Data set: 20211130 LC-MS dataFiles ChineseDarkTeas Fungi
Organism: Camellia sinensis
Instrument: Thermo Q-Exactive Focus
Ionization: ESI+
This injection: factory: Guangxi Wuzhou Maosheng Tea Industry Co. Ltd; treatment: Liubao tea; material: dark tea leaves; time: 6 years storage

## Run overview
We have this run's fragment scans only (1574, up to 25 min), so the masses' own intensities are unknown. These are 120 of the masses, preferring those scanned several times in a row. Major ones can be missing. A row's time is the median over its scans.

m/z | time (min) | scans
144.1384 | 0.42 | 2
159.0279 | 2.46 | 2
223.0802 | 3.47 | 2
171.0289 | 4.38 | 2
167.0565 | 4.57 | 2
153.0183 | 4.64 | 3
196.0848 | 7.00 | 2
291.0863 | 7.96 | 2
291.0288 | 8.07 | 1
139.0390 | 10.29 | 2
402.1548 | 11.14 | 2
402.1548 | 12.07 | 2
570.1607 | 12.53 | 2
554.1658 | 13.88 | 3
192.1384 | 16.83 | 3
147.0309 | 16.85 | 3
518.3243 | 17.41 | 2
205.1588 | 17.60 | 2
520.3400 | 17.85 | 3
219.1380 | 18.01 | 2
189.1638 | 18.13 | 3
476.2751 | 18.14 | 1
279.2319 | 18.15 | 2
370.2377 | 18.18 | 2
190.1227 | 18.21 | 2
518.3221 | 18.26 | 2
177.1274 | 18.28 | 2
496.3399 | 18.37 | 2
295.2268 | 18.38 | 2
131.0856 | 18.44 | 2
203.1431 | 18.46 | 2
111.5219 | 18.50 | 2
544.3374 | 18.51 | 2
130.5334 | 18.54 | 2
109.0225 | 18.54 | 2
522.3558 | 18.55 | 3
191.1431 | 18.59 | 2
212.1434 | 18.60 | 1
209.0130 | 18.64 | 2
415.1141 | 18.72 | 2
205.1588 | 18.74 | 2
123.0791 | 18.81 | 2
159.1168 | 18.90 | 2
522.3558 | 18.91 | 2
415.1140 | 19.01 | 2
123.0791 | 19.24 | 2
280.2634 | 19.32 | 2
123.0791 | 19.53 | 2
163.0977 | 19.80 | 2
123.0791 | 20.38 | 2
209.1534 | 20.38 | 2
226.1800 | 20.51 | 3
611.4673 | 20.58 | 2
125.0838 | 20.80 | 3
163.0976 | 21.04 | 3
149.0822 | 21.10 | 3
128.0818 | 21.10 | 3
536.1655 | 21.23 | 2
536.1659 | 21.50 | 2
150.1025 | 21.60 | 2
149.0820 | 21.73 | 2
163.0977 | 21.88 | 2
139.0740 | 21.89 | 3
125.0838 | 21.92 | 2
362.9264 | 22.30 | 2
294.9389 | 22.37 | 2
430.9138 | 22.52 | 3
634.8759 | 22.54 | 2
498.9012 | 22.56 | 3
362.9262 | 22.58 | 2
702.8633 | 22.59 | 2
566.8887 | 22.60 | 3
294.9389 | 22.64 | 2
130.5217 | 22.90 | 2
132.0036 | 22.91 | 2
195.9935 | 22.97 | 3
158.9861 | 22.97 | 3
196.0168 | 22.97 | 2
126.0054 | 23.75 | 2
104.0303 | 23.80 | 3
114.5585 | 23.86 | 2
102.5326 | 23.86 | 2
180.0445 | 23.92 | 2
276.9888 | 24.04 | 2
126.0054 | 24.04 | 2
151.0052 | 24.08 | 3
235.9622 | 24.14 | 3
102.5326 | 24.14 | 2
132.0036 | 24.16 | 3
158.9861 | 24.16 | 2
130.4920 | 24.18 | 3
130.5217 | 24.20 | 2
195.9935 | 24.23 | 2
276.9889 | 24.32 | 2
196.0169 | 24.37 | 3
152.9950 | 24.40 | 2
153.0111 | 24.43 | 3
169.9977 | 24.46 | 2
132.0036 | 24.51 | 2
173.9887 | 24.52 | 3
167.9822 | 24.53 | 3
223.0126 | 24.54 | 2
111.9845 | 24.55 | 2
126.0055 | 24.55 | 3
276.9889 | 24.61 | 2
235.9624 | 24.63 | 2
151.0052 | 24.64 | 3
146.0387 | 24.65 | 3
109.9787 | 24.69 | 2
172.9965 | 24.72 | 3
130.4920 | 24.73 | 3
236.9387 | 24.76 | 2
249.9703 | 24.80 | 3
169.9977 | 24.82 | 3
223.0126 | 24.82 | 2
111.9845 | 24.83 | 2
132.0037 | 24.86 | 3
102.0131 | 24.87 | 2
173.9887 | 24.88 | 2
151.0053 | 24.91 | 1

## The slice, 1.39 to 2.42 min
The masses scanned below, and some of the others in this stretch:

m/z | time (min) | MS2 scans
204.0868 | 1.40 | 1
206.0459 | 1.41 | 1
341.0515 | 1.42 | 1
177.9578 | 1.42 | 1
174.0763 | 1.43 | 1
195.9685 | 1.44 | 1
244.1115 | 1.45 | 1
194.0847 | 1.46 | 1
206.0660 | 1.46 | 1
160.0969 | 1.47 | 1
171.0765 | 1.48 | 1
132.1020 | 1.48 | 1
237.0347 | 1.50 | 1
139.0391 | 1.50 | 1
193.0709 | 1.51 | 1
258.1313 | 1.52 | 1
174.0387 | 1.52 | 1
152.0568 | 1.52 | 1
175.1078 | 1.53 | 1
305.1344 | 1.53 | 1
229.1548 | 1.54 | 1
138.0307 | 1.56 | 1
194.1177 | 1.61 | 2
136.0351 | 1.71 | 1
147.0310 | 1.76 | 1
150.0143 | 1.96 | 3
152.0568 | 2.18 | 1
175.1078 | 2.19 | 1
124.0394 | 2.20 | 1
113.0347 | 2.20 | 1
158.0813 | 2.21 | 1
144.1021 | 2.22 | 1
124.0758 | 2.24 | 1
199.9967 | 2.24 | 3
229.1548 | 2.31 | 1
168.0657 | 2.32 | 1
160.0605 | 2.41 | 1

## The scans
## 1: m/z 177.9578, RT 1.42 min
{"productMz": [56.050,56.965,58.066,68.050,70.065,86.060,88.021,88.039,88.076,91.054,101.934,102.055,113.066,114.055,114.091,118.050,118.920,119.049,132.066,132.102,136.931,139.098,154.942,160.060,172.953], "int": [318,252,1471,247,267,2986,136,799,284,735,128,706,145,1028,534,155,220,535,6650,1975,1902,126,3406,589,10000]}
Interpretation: Likely inorganic or metal-containing ion. This scan alone may not settle the call.

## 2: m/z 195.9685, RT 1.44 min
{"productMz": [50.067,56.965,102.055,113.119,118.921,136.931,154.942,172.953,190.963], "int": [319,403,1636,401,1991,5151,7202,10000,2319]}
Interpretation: Likely inorganic or metal-containing ion.

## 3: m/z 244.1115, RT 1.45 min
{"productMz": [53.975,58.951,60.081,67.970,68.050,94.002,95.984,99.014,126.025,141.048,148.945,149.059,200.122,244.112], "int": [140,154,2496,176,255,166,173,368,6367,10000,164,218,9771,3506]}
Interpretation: [M+H]+ of C10H17N3O2S, probably S-methyl-ergothioneine, CSc1ncc(CC(C(=O)[O-])[N+](C)(C)C)[nH]1.
Peak formulas, by exact mass: 244.112 = precursor; 200.122 = C9H18N3S+; 141.048 = C6H9N2S+; 126.025 = C5H6N2S+•; 60.081 = C3H10N+ protonated trimethylamine
Ranked candidates for C10H17N3O2S [M+H]+: S-methyl-ergothioneine, CSc1ncc(CC(C(=O)[O-])[N+](C)(C)C)[nH]1 0.81; something else 0.19

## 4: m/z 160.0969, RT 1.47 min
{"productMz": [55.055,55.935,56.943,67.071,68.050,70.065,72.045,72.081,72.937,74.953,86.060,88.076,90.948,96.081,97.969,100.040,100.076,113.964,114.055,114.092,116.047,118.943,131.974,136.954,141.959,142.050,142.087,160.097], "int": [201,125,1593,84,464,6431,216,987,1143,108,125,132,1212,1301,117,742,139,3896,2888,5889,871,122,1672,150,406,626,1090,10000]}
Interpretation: C7H14NO3+; most likely C7H13NO3 as [M+H]+. No structure assigned.
Peak formulas, by exact mass: 160.097 = precursor; 142.087 = C7H12NO2+; 114.092 = C6H12NO+; 114.055 = C5H8NO2+; 100.040 = C4H6NO2+; 96.081 = C6H10N+; 72.081 = C4H10N+; 70.065 = C4H8N+; 68.050 = C4H6N+
Ranked candidates for C7H13NO3 [M+H]+: Medicanine, O=C(O)C1CCN1CCCO 0.42; 1-(2-hydroxyethyl)pyrrolidine-2-carboxylic acid, O=C(O)C1CCCN1CCO 0.06; 1-(1-hydroxyethyl)pyrrolidine-2-carboxylic acid, CC(O)N1CCCC1C(=O)O 0.05; something else 0.47

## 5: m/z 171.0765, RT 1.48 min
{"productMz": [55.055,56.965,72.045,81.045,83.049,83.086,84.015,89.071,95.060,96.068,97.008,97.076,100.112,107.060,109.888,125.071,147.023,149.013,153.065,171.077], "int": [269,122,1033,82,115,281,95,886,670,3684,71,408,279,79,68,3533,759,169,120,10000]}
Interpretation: [M+H]+ of C7H10N2O3; best candidate, uncertain: 1-methyl-5-imidazolelactic acid, Cn1cncc1CC(O)C(=O)O.
Peak formulas, by exact mass: 171.077 = precursor; 125.071 = C6H9N2O+; 97.076 = C5H9N2+; 95.060 = C5H7N2+; 89.071 = C3H9N2O+; 83.086 = C6H11+; 72.045 = C3H6NO+; 55.055 = C4H7+
Ranked candidates for C7H10N2O3 [M+H]+: 1-methyl-5-imidazolelactic acid, Cn1cncc1CC(O)C(=O)O 0.61; 2-hydroxy-3-(1-methylimidazol-4-yl)propanoic acid, Cn1cnc(CC(O)C(=O)O)c1 0.07; something else 0.32

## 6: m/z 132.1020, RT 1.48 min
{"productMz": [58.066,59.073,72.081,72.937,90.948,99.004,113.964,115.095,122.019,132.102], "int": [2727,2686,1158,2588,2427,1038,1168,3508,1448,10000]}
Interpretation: Composition C6H14NO2+; not identified further. This scan alone may not settle the call.

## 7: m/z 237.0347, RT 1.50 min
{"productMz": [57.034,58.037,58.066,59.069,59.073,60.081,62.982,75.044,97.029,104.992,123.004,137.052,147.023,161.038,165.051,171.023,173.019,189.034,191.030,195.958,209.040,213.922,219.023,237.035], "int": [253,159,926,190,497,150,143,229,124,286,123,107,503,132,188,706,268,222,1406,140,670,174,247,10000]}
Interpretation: Neutral losses: CO to 209.040, CH2O2 to 191.030, CH2O2 + H2O to 173.019, C5H8O4 to 104.992. Low-mass fragments fit 57.034 C3H5O+. No formula scored well. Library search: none.

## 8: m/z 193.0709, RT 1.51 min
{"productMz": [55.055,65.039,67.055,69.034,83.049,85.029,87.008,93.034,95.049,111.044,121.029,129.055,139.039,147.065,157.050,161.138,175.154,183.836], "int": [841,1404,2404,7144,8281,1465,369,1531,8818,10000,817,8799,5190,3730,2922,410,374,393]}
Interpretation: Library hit: Quinic acid; C7H12O6; [M+H]+; OC1C(O)CC(O)(C(=O)O)CC1O. Isomers are not excluded.
Peak formulas, by exact mass: 157.050 = C7H9O4+; 147.065 = C6H11O4+; 139.039 = C7H7O3+; 129.055 = C6H9O3+; 121.029 = C7H5O2+; 111.044 = C6H7O2+; 95.049 = C6H7O+; 93.034 = C6H5O+; 87.008 = C3H3O3+; 85.029 = C4H5O2+; 83.049 = C5H7O+; 69.034 = C4H5O+; 67.055 = C5H7+; 65.039 = C5H5+; 55.055 = C4H7+

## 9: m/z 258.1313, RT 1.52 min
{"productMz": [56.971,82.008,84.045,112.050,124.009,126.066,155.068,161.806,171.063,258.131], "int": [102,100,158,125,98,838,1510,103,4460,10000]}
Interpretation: Composition C10H21NNaO5+; not identified further. This scan alone may not settle the call.
Peak formulas, by exact mass: 258.131 = precursor; 171.063 = C6H12NaO4+; 155.068 = C6H12NaO3+

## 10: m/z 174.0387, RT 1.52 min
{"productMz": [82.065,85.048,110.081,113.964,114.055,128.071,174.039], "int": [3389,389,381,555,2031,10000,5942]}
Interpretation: Composition C5H5N5NaO+; not identified further. Another ion of the same compound would help confirm this. Much of the strong signal is not assigned to this ion.

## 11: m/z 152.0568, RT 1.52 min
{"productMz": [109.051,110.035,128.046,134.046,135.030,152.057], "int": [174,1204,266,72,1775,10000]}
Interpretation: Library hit: guanine; C5H5N5O; [M+H]+; Nc1nc(=O)c2[nH]cnc2[nH]1.
Peak formulas, by exact mass: 152.057 = precursor; 135.030 = C5H3N4O+; 134.046 = C5H4N5+; 110.035 = C4H4N3O+; 109.051 = C4H5N4+

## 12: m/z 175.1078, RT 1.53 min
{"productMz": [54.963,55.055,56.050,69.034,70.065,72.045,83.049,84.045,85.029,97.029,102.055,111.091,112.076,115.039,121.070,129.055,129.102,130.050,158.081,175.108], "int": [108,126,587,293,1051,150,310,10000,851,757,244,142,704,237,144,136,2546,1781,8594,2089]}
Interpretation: [M+H]+ of C7H14N2O3, probably Theanine, CCNC(=O)CCC(N)C(=O)O.
Peak formulas, by exact mass: 175.108 = precursor; 158.081 = C7H12NO3+; 130.050 = C5H8NO3+; 129.102 = C6H13N2O+; 112.076 = C6H10NO+; 97.029 = C5H5O2+; 85.029 = C4H5O2+; 84.045 = C4H6NO+; 70.065 = C4H8N+; 56.050 = C3H6N+
Ranked candidates for C7H14N2O3 [M+H]+: Theanine, CCNC(=O)CCC(N)C(=O)O 0.88; something else 0.12

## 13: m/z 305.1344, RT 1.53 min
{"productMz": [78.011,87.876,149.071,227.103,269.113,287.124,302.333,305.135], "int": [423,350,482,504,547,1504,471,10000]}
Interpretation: C12H21N2O7+; most likely C12H20N2O7 as [M+H]+. No structure assigned.
Peak formulas, by exact mass: 305.135 = precursor; 287.124 = C12H19N2O6+; 269.113 = C12H17N2O5+; 227.103 = C10H15N2O4+; 149.071 = C8H9N2O+
Ranked candidates for C12H20N2O7 [M+H]+: Deoxyfructosazine, OCC(O)C(O)Cc1cnc(C(O)C(O)C(O)CO)cn1 0.31; OCC(O)C(O)Cc1cncc(C(O)C(O)C(O)CO)n1 0.18; something else 0.51

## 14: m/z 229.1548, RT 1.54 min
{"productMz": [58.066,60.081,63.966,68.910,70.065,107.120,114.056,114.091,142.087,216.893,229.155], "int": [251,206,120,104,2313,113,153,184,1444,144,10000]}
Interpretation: [M]+ of C11H21N2O3; a weak lead is Tmap, CC(C(=O)N1CCCC1C(=O)[O-])[N+](C)(C)C or something close to it.
Peak formulas, by exact mass: 229.155 = precursor; 142.087 = C7H12NO2+; 114.091 = C6H12NO+; 114.056 = C5H8NO2+; 70.065 = C4H8N+; 60.081 = C3H10N+; 58.066 = C3H8N+
Ranked candidates for C11H20N2O3 [M]+: Tmap, CC(C(=O)N1CCCC1C(=O)[O-])[N+](C)(C)C 0.44; something else 0.56

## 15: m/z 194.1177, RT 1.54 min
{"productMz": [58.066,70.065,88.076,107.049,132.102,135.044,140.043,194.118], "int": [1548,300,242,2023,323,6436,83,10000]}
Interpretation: [M]+ of C11H16NO2; a weak lead is (4-carboxyphenyl)methyl-trimethylazanium, C[N+](C)(C)Cc1ccc(C(=O)O)cc1 or something close to it.
Peak formulas, by exact mass: 194.118 = precursor; 135.044 = C8H7O2+; 107.049 = C7H7O+; 70.065 = C4H8N+; 58.066 = C3H8N+
Ranked candidates for C11H16NO2 [M]+: (4-carboxyphenyl)methyl-trimethylazanium, C[N+](C)(C)Cc1ccc(C(=O)O)cc1 0.35; (3-carboxyphenyl)methyl-trimethylazanium, C[N+](C)(C)Cc1cccc(C(=O)O)c1 0.06; something else 0.59

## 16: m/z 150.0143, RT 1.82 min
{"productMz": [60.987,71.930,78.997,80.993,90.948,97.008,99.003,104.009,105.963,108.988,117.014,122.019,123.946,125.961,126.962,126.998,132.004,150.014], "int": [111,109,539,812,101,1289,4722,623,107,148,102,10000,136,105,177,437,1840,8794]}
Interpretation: Neutral losses: H2O to 132.004, CO to 122.019. No formula scored well. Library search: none.

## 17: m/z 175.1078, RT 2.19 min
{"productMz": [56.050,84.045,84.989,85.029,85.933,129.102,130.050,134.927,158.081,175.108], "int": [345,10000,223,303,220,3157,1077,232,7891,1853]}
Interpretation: [M+H]+ of C7H14N2O3, probably Theanine, CCNC(=O)CCC(N)C(=O)O.
Peak formulas, by exact mass: 175.108 = precursor; 158.081 = C7H12NO3+; 130.050 = C5H8NO3+; 129.102 = C6H13N2O+; 84.045 = C4H6NO+
Ranked candidates for C7H14N2O3 [M+H]+: Theanine, CCNC(=O)CCC(N)C(=O)O 0.88; something else 0.12

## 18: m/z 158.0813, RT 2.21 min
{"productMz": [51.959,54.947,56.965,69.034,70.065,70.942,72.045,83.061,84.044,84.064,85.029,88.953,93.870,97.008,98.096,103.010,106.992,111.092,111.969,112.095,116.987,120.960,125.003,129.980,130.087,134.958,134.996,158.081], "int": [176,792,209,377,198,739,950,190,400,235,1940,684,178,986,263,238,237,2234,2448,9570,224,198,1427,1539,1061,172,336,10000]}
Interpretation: Comes out with scan 17, and together they fit one molecule, C7H14N2O3, as [M+H]+ there and [M+H-NH3]+ here. The ion is then C7H12NO3+.

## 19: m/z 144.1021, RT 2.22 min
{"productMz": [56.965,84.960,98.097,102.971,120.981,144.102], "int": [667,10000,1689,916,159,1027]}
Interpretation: Composition C7H14NO2+; not identified further. Much of the strong signal is not assigned to this ion.

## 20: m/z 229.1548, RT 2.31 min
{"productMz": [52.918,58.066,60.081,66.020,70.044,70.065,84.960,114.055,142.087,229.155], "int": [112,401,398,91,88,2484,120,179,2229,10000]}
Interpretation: [M]+ of C11H21N2O3; a weak lead is Tmap, CC(C(=O)N1CCCC1C(=O)[O-])[N+](C)(C)C or something close to it.
Peak formulas, by exact mass: 229.155 = precursor; 142.087 = C7H12NO2+; 114.055 = C5H8NO2+; 70.065 = C4H8N+; 60.081 = C3H10N+; 58.066 = C3H8N+
Ranked candidates for C11H20N2O3 [M]+: Tmap, CC(C(=O)N1CCCC1C(=O)[O-])[N+](C)(C)C 0.40; something else 0.60

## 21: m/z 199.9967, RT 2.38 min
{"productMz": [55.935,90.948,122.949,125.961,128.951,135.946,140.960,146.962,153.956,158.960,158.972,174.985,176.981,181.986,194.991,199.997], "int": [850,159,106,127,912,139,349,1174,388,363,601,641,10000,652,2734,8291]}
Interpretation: Likely inorganic or metal-containing ion.

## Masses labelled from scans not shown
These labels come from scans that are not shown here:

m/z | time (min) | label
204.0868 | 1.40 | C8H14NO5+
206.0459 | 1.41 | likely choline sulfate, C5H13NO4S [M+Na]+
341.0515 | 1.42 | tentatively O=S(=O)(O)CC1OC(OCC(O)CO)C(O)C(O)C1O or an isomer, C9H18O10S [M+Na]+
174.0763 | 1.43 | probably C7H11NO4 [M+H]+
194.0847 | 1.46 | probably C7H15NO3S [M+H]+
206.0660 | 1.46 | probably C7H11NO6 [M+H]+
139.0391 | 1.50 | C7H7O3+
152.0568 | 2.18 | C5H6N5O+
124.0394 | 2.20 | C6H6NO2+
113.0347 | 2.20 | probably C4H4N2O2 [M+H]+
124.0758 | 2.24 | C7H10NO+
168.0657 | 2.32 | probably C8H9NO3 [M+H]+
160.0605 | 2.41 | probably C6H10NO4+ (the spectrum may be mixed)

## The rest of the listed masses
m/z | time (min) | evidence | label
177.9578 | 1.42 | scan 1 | probably an inorganic or metal-containing ion
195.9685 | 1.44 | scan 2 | probably an inorganic or metal-containing ion
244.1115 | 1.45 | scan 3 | likely S-methyl-ergothioneine, C10H17N3O2S [M+H]+
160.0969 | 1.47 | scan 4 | probably C7H13NO3 [M+H]+
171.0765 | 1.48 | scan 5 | tentatively 1-methyl-5-imidazolelactic acid, C7H10N2O3 [M+H]+
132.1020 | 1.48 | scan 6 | probably C6H14NO2+
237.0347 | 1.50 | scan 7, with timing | probably [M+2Na-H]+ of the molecule that gives 193.0709 (putatively Quinic acid)
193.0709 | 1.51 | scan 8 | putatively Quinic acid, C7H12O6 [M+H]+
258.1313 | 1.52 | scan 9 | probably C10H21NNaO5+
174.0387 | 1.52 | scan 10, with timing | probably [M+Na]+ of the molecule that gives 152.0568 (putatively guanine)
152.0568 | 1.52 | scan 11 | putatively guanine, C5H5N5O [M+H]+
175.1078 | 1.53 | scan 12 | likely Theanine, C7H14N2O3 [M+H]+
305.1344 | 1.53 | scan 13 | probably C12H20N2O7 [M+H]+
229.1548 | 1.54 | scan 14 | tentatively Tmap or an isomer, C11H21N2O3 [M]+
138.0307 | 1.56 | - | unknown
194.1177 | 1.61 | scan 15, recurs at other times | tentatively (4-carboxyphenyl)methyl-trimethylazanium or an isomer, C11H16NO2 [M]+, usually a lab contaminant (perhaps background, or a peak's tail)
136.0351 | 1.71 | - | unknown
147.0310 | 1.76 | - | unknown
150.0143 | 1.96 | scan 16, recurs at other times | unknown (perhaps background, or a peak's tail)
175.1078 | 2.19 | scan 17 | likely Theanine, C7H14N2O3 [M+H]+
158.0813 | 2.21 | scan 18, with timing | probably [M+H-NH3]+ of the molecule that gives 175.1078 (likely Theanine)
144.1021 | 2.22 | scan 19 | probably C7H14NO2+ (the spectrum may be mixed)
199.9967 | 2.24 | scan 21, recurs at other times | probably an inorganic or metal-containing ion (perhaps background, or a peak's tail)
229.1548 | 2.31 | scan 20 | tentatively Tmap or an isomer, C11H21N2O3 [M]+

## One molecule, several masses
- At 1.51 min, 2 masses probably come from one molecule, putatively Quinic acid (C7H12O6): 193.0709 [M+H]+ and 237.0347 [M+2Na-H]+.
- At 1.52 min, 2 masses probably come from one molecule, putatively guanine (C5H5N5O): 152.0568 [M+H]+ and 174.0387 [M+Na]+.
- At 2.19 min, 2 masses probably come from one molecule, likely Theanine (C7H14N2O3): 175.1078 [M+H]+ and 158.0813 [M+H-NH3]+.